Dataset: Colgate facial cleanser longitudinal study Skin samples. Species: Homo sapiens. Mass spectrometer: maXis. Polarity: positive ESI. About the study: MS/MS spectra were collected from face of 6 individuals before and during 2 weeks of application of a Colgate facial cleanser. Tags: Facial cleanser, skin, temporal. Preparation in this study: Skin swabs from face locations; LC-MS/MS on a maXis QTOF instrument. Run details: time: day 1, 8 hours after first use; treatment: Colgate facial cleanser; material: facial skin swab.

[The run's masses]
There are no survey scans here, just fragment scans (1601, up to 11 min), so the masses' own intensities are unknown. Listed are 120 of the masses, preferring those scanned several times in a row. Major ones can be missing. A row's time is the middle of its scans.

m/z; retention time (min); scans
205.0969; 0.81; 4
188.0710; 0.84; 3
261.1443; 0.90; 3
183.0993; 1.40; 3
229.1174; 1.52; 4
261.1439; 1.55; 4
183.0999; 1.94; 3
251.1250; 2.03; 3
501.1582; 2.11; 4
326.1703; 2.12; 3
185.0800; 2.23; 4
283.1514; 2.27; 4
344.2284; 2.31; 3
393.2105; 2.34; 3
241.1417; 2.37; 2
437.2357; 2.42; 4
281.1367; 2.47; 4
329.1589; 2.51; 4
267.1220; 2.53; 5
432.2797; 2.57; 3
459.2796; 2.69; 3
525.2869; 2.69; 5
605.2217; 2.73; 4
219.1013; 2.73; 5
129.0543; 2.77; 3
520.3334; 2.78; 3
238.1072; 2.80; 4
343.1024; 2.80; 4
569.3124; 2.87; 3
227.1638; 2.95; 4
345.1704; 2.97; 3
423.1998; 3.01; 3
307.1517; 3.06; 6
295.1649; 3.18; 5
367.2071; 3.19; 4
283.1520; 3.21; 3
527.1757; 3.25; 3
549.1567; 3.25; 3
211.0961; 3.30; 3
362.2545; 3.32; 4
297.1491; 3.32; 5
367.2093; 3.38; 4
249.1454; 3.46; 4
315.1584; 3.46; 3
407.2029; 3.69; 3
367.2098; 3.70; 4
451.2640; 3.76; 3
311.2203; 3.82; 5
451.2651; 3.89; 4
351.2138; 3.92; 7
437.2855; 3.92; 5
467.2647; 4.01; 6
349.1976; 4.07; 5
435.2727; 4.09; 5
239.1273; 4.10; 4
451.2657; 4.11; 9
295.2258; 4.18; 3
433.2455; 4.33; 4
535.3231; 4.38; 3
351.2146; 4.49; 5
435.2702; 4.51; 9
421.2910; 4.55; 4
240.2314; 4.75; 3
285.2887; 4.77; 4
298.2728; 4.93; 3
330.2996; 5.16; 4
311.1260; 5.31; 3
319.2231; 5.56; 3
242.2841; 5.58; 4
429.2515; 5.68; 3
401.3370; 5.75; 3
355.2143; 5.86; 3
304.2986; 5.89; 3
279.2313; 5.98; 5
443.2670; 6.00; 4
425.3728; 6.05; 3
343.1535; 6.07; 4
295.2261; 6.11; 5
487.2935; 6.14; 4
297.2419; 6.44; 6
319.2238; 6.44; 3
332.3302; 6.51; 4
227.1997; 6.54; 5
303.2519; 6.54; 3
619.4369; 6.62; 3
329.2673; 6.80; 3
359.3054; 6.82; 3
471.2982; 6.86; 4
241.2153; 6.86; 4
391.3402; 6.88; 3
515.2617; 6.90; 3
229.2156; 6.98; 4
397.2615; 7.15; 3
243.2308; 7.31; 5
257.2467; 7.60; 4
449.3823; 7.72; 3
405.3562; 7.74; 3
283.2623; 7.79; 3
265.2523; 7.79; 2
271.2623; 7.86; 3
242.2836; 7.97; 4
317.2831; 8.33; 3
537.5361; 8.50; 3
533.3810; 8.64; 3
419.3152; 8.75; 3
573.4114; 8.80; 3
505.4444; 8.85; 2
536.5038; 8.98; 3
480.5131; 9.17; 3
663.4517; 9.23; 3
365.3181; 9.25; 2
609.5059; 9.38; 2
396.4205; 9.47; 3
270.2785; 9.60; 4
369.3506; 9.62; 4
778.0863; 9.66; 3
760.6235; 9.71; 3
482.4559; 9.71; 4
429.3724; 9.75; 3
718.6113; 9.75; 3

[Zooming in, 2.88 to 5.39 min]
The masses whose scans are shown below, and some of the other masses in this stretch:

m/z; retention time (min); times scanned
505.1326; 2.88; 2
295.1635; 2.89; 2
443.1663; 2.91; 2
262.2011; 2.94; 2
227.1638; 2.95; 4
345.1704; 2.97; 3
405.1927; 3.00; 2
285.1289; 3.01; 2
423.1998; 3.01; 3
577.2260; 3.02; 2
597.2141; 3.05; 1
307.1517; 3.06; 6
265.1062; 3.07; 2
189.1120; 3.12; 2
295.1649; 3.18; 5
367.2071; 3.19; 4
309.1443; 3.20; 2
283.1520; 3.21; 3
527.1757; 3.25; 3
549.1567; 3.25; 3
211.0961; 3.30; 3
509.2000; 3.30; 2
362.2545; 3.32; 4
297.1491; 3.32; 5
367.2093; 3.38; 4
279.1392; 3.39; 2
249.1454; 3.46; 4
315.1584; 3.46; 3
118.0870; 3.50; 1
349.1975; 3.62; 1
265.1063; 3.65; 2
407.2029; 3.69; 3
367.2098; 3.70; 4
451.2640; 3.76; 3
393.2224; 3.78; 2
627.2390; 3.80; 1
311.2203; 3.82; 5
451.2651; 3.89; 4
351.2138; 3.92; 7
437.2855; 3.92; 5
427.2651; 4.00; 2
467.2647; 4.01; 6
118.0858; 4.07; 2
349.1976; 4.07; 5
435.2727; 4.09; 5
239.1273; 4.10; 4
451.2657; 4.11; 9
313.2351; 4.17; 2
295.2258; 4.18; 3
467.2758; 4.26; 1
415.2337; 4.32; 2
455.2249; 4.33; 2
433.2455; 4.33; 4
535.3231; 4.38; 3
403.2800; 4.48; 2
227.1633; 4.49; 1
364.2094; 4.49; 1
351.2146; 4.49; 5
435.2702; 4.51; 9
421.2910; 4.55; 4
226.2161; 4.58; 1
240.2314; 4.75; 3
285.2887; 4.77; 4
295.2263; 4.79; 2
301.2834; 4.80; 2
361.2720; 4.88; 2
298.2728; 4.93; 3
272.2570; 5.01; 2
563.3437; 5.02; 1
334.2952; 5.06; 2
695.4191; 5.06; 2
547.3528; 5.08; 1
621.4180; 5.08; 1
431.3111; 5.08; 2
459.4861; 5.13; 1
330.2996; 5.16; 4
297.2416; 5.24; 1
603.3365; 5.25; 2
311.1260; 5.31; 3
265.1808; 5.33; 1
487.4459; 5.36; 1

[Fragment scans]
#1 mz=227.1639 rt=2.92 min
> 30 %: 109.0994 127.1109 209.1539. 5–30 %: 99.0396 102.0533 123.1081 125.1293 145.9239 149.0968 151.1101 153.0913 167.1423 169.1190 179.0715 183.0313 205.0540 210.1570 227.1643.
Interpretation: Ion C13H23O3+, likely [M+H]+ of C13H22O3; structure open. Estimated probability 0.80.
Peak assignments:
- 227.1643: C13H23O3+ (precursor)
- 209.1539: C13H21O2+
- 167.1423: C11H19O+
- 153.0913: C9H13O2+
- 149.0968: C10H13O+
- 127.1109: C8H15O+

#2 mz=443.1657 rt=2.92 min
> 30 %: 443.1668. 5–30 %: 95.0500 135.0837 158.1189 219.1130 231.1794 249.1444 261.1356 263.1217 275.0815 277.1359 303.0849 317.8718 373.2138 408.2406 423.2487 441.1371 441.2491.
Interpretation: Best ion formula, uncertain: C22H28NaO8+. This scan alone may not settle the call.

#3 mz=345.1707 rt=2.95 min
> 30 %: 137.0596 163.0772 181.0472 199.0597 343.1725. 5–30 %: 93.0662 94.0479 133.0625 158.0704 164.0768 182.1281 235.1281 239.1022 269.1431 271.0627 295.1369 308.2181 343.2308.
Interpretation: Composition C20H25O5+; not identified further. This scan alone may not settle the call. Much of the strong signal is not assigned to this ion.

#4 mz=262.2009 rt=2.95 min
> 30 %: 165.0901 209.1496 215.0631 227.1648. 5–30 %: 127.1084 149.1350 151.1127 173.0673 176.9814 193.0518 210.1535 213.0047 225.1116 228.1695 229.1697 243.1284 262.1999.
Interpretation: Best ion formula, uncertain: C13H28NO4+. Much of the strong signal is not assigned to this ion.

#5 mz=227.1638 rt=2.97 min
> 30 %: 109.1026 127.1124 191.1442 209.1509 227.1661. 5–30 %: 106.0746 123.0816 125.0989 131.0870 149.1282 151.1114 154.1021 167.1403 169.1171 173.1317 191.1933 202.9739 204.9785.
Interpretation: Losses from the precursor: 3 H2O to 173.1317. By mass alone: 127.1124 C8H15O+. No formula scored well. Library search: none.

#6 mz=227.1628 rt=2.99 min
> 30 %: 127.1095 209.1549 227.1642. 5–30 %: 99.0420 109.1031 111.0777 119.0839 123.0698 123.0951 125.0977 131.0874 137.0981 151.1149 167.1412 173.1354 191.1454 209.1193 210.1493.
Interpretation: Best ion formula, uncertain: C13H23O3+.

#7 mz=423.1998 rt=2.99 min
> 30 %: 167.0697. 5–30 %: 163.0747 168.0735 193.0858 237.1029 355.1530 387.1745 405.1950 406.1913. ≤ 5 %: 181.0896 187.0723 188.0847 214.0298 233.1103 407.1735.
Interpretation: Ion C22H31O8+, likely [M+H]+ of C22H30O8; structure open. This scan alone may not settle the call. Estimated probability 0.77.
Peak assignments:
- 355.1530: C21H23O5+
- 193.0858: C11H13O3+
- 167.0697: C9H11O3+
- 163.0747: C10H11O2+
Ranked candidates for C22H30O8 [M+H]+:
- 5,5'-Dimethoxysecoisolariciresinol, COc1cc(CC(CO)C(CO)Cc2cc(OC)c(O)c(OC)c2)cc(OC)c1O 0.26
- 1,4-bis(3,4,5-trimethoxyphenyl)butane-1,4-diol, COc1cc(C(O)CCC(O)c2cc(OC)c(OC)c(OC)c2)cc(OC)c1OC 0.06
- none of these 0.68

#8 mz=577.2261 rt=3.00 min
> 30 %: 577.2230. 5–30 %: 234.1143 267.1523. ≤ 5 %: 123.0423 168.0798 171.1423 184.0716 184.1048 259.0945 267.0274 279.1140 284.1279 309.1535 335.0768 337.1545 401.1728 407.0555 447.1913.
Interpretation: Best ion formula, uncertain: C27H38NaO12+. This scan alone may not settle the call.

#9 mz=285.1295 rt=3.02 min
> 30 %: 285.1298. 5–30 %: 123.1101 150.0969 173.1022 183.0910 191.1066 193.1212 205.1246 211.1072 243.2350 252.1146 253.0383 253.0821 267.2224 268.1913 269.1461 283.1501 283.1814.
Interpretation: Best ion formula, uncertain: C12H22NaO6+. This ion alone may not settle the call. Much of the strong signal is not assigned to this ion.

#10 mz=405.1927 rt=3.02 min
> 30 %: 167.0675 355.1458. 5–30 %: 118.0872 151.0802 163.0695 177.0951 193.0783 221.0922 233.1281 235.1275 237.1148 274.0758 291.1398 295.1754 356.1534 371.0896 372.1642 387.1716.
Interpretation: Composition C22H29O7+; not identified further. This scan alone may not settle the call. Much of the strong signal is not assigned to this ion.

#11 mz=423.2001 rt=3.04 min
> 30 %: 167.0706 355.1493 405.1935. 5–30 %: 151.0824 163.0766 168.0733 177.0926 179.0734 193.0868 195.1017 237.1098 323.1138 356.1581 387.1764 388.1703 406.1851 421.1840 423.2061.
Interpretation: Ion C22H31O8+, likely [M+H]+ of C22H30O8; structure open. Estimated probability 0.84.
Peak assignments:
- 405.1935: C22H29O7+
- 387.1764: C22H27O6+
- 323.1138: C16H19O7+
- 237.1098: C13H17O4+
- 195.1017: C11H15O3+
- 193.0868: C11H13O3+
- 167.0706: C9H11O3+
Ranked candidates for C22H30O8 [M+H]+:
- 5,5'-Dimethoxysecoisolariciresinol, COc1cc(CC(CO)C(CO)Cc2cc(OC)c(O)c(OC)c2)cc(OC)c1O 0.38
- none of these 0.62

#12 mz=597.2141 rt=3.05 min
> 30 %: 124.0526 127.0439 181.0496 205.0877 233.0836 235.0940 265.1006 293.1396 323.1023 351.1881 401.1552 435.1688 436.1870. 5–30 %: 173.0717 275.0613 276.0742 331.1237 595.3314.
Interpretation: Best ion formula, uncertain: C28H37O14+. This scan alone may not settle the call.

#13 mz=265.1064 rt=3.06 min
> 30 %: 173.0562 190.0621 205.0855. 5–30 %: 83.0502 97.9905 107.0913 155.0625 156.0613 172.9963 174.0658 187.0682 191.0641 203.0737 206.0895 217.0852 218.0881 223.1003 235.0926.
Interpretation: Composition C14H17O5+; not identified further. This scan alone may not settle the call. Estimated probability 0.98.
Peak assignments:
- 217.0852: C13H13O3+
- 205.0855: C12H13O3+
- 83.0502: C5H7O+

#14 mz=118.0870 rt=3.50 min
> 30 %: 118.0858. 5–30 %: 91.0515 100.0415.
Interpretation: Best ion formula, uncertain: C5H12NO2+. This scan alone may not settle the call.

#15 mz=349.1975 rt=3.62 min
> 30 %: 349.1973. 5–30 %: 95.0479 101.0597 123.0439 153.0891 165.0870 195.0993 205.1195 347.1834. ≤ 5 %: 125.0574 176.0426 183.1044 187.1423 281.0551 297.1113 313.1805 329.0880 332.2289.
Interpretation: Best ion formula, uncertain: C20H29O5+. The call may need more than this one scan.

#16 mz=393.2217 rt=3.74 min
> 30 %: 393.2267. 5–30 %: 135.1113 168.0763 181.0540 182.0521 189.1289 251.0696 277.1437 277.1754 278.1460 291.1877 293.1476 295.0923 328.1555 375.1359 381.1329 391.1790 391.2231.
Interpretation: Best ion formula, uncertain: C20H34NaO6+. This scan alone may not settle the call. Much of the strong signal is not assigned to this ion.

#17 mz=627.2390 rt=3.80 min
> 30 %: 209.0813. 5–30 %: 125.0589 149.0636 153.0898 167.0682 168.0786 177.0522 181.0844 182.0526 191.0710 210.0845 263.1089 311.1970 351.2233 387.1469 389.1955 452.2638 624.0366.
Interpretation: Best ion formula, uncertain: C31H40NaO12+. This scan alone may not settle the call. Estimated probability 0.81.
Peak assignments:
- 387.1469: C14H27O12+
- 311.1970: C19H28NaO2+
- 263.1089: C9H20NaO7+
- 209.0813: C11H13O4+
- 191.0710: C11H11O3+
- 177.0522: C8H10NaO3+
- 167.0682: C7H12NaO3+
- 153.0898: C9H13O2+
- 125.0589: C7H9O2+

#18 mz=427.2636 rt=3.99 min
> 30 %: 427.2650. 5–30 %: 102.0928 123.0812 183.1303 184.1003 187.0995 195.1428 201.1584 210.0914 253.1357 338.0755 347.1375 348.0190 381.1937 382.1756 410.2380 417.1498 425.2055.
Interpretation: Losses from the precursor: NH3 to 410.2380. By mass alone: 123.0812 C8H11O+. No formula scored well. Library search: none.

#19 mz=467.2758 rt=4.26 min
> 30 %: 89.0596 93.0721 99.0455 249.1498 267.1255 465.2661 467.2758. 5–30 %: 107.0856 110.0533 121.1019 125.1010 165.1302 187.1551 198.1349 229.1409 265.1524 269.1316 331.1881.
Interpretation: By mass alone: 121.1019 C9H13+, 107.0856 C8H11+, 89.0596 C4H9O2+. Often a marker: 89.0596 (polyethylene glycol unit); isomers are possible. No formula scored well. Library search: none.

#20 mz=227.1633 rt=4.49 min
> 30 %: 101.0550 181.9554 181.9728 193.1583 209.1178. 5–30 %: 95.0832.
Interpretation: Best ion formula, uncertain: C13H23O3+. This scan alone may not settle the call.

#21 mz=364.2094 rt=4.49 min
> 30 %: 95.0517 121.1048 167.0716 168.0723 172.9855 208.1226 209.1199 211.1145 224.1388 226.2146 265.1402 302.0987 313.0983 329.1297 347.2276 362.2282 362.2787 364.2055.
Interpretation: Best ion formula, uncertain: C18H31NNaO5+. This ion alone may not settle the call.

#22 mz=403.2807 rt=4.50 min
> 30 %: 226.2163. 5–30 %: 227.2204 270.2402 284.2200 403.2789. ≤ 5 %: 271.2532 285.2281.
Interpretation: Ion C20H39N2O6+, likely [M+H]+ of C20H38N2O6; structure open. Estimated probability 0.84.
Peak assignments:
- 403.2789: C20H39N2O6+ (precursor)
- 284.2200: C16H30NO3+
- 270.2402: C16H32NO2+
- 226.2163: C14H28NO+
Ranked candidates for C20H38N2O6 [M+H]+:
- CCCCCCCCCCCC(=O)N(CCO)CCN(CC(=O)O)CC(=O)O 0.28
- CCCCCCCCCCCC(=O)NCCN(CCOCC(=O)O)CC(=O)O 0.08
- none of these 0.64

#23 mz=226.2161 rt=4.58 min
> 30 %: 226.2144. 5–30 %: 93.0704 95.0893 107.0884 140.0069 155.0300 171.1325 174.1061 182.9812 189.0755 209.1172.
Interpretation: Best ion formula, uncertain: C14H28NO+. This scan alone may not settle the call.

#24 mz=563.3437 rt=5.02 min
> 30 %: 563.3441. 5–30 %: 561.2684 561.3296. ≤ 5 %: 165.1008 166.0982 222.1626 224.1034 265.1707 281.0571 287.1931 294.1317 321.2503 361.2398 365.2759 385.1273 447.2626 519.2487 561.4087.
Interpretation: Best ion formula, uncertain: C26H52NaO11+. This ion alone may not settle the call.

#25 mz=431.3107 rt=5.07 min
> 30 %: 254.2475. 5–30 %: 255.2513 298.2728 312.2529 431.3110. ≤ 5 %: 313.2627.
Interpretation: Tentatively CCCCCCCCCCCCCC(=O)N(CCO)CCN(CC(=O)O)CC(=O)O or a related isomer (C22H42N2O6, [M+H]+). This scan alone may not settle the call. Estimated probability 0.62.
Peak assignments:
- 431.3110: C22H43N2O6+ (precursor)
- 313.2627: C21H33N2+
- 312.2529: C18H34NO3+
- 298.2728: C18H36NO2+
- 254.2475: C16H32NO+

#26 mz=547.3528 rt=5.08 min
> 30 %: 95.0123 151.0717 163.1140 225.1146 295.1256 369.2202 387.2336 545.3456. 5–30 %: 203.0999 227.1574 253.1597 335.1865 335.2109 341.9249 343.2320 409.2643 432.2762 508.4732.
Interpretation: By mass alone: 95.0123 C5H3O2+. No formula scored well. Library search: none.

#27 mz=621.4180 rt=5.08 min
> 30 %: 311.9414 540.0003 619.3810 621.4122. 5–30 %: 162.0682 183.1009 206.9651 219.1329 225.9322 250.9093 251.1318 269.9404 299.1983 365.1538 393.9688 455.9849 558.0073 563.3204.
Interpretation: Composition C30H62NaO11+; not identified further. This ion alone may not settle the call. Much of the strong signal is not assigned to this ion.

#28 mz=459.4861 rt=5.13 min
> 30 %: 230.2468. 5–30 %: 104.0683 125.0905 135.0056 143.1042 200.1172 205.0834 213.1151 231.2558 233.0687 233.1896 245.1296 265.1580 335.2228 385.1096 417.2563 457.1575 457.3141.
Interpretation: Best ion formula, uncertain: C28H63N2O2+. This scan alone may not settle the call.

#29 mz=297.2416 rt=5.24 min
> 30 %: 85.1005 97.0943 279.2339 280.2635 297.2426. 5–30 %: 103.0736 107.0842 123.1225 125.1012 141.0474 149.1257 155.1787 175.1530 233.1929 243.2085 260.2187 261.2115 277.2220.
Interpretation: Ion C18H33O3+, likely [M+H]+ of C18H32O3; structure open.

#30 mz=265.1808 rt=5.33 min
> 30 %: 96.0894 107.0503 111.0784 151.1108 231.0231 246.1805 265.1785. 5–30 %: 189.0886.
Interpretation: Best ion formula, uncertain: C16H25O3+. This scan alone may not settle the call.

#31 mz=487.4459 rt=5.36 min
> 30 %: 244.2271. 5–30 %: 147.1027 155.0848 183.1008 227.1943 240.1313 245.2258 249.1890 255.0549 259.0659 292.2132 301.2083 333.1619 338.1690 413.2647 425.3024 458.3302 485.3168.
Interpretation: Best ion formula, uncertain: C28H59N2O4+. Estimated probability 0.60.
Peak assignments:
- 245.2258: C18H29+
- 244.2271: C14H30NO2+
- 183.1008: C10H15O3+
- 155.0848: C12H11+
- 147.1027: C7H15O3+

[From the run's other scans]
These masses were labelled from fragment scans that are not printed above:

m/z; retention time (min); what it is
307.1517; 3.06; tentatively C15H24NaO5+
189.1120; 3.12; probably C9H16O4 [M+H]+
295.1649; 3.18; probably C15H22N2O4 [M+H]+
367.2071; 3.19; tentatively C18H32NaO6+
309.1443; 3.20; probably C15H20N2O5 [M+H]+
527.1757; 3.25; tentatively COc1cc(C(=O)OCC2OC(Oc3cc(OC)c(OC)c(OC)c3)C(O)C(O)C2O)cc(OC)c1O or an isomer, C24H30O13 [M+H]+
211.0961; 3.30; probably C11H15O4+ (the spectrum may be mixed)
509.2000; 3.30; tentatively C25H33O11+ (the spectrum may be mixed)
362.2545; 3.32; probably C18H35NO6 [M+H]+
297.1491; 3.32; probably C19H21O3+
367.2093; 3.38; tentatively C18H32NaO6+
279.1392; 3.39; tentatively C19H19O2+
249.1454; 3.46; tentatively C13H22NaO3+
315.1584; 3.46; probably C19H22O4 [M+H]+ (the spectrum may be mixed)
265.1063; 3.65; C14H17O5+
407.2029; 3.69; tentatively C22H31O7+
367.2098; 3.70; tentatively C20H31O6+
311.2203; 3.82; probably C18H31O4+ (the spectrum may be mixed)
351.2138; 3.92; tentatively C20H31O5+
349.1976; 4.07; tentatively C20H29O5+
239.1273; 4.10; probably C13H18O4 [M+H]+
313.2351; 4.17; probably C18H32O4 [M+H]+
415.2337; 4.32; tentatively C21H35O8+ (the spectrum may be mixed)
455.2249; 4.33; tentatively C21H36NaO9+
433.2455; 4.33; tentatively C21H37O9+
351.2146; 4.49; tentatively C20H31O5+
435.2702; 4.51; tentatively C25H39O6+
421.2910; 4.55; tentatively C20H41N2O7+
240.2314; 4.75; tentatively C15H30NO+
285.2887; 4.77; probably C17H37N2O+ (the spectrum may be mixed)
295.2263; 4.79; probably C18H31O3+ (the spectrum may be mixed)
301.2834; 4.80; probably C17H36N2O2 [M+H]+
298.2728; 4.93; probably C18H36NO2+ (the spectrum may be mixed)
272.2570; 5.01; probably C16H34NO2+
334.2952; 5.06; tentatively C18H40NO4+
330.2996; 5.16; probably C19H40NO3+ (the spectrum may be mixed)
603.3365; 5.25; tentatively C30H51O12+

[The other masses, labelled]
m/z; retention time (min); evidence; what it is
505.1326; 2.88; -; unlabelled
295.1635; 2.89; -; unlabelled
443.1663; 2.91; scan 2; tentatively C22H28NaO8+
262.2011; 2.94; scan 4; tentatively C13H28NO4+ (the spectrum may be mixed)
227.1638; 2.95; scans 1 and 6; probably C13H22O3 [M+H]+
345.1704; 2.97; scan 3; probably C20H25O5+ (the spectrum may be mixed)
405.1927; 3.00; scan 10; probably C22H29O7+ (the spectrum may be mixed)
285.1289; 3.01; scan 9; tentatively C12H22NaO6+ (the spectrum may be mixed)
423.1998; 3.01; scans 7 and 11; probably C22H30O8 [M+H]+
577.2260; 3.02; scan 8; tentatively C27H38NaO12+
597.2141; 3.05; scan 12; tentatively C28H37O14+
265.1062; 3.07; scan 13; probably C14H17O5+
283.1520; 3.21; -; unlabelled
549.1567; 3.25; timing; probably [M+Na]+ of the molecule that gives 527.1757 (C24H30O13)
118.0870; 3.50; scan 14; tentatively C5H12NO2+
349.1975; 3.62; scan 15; tentatively C20H29O5+
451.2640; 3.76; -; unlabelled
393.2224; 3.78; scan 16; tentatively C20H34NaO6+ (the spectrum may be mixed)
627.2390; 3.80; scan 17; tentatively C31H40NaO12+
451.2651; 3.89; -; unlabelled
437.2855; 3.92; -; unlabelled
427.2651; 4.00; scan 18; unlabelled
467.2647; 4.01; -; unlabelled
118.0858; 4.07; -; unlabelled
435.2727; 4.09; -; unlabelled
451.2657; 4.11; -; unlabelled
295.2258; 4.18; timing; probably [M+H-H2O]+ of the molecule that gives 313.2351 (C18H32O4)
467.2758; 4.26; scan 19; unlabelled
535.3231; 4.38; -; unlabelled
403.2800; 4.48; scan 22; probably C20H38N2O6 [M+H]+
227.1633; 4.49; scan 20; tentatively C13H23O3+
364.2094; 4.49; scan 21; tentatively C18H31NNaO5+
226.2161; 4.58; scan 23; tentatively C14H28NO+
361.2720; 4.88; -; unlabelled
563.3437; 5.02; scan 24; tentatively C26H52NaO11+
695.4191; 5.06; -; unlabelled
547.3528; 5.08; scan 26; unlabelled
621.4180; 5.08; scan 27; probably C30H62NaO11+ (the spectrum may be mixed)
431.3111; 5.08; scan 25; tentatively CCCCCCCCCCCCCC(=O)N(CCO)CCN(CC(=O)O)CC(=O)O or an isomer, C22H42N2O6 [M+H]+, usually a lab contaminant
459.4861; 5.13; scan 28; tentatively C28H63N2O2+
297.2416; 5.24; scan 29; probably C18H32O3 [M+H]+
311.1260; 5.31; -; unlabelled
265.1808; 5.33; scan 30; tentatively C16H25O3+
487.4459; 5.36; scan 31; tentatively C28H59N2O4+

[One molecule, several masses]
- At 3.25 min, 2 masses probably come from one molecule, tentatively COc1cc(C(=O)OCC2OC(Oc3cc(OC)c(OC)c(OC)c3)C(O)C(O)C2O)cc(OC)c1O or an isomer (C24H30O13): 527.1757 [M+H]+ and 549.1567 [M+Na]+.
- At 4.17 min, 2 masses probably come from one molecule, C18H32O4: 313.2351 [M+H]+ and 295.2258 [M+H-H2O]+.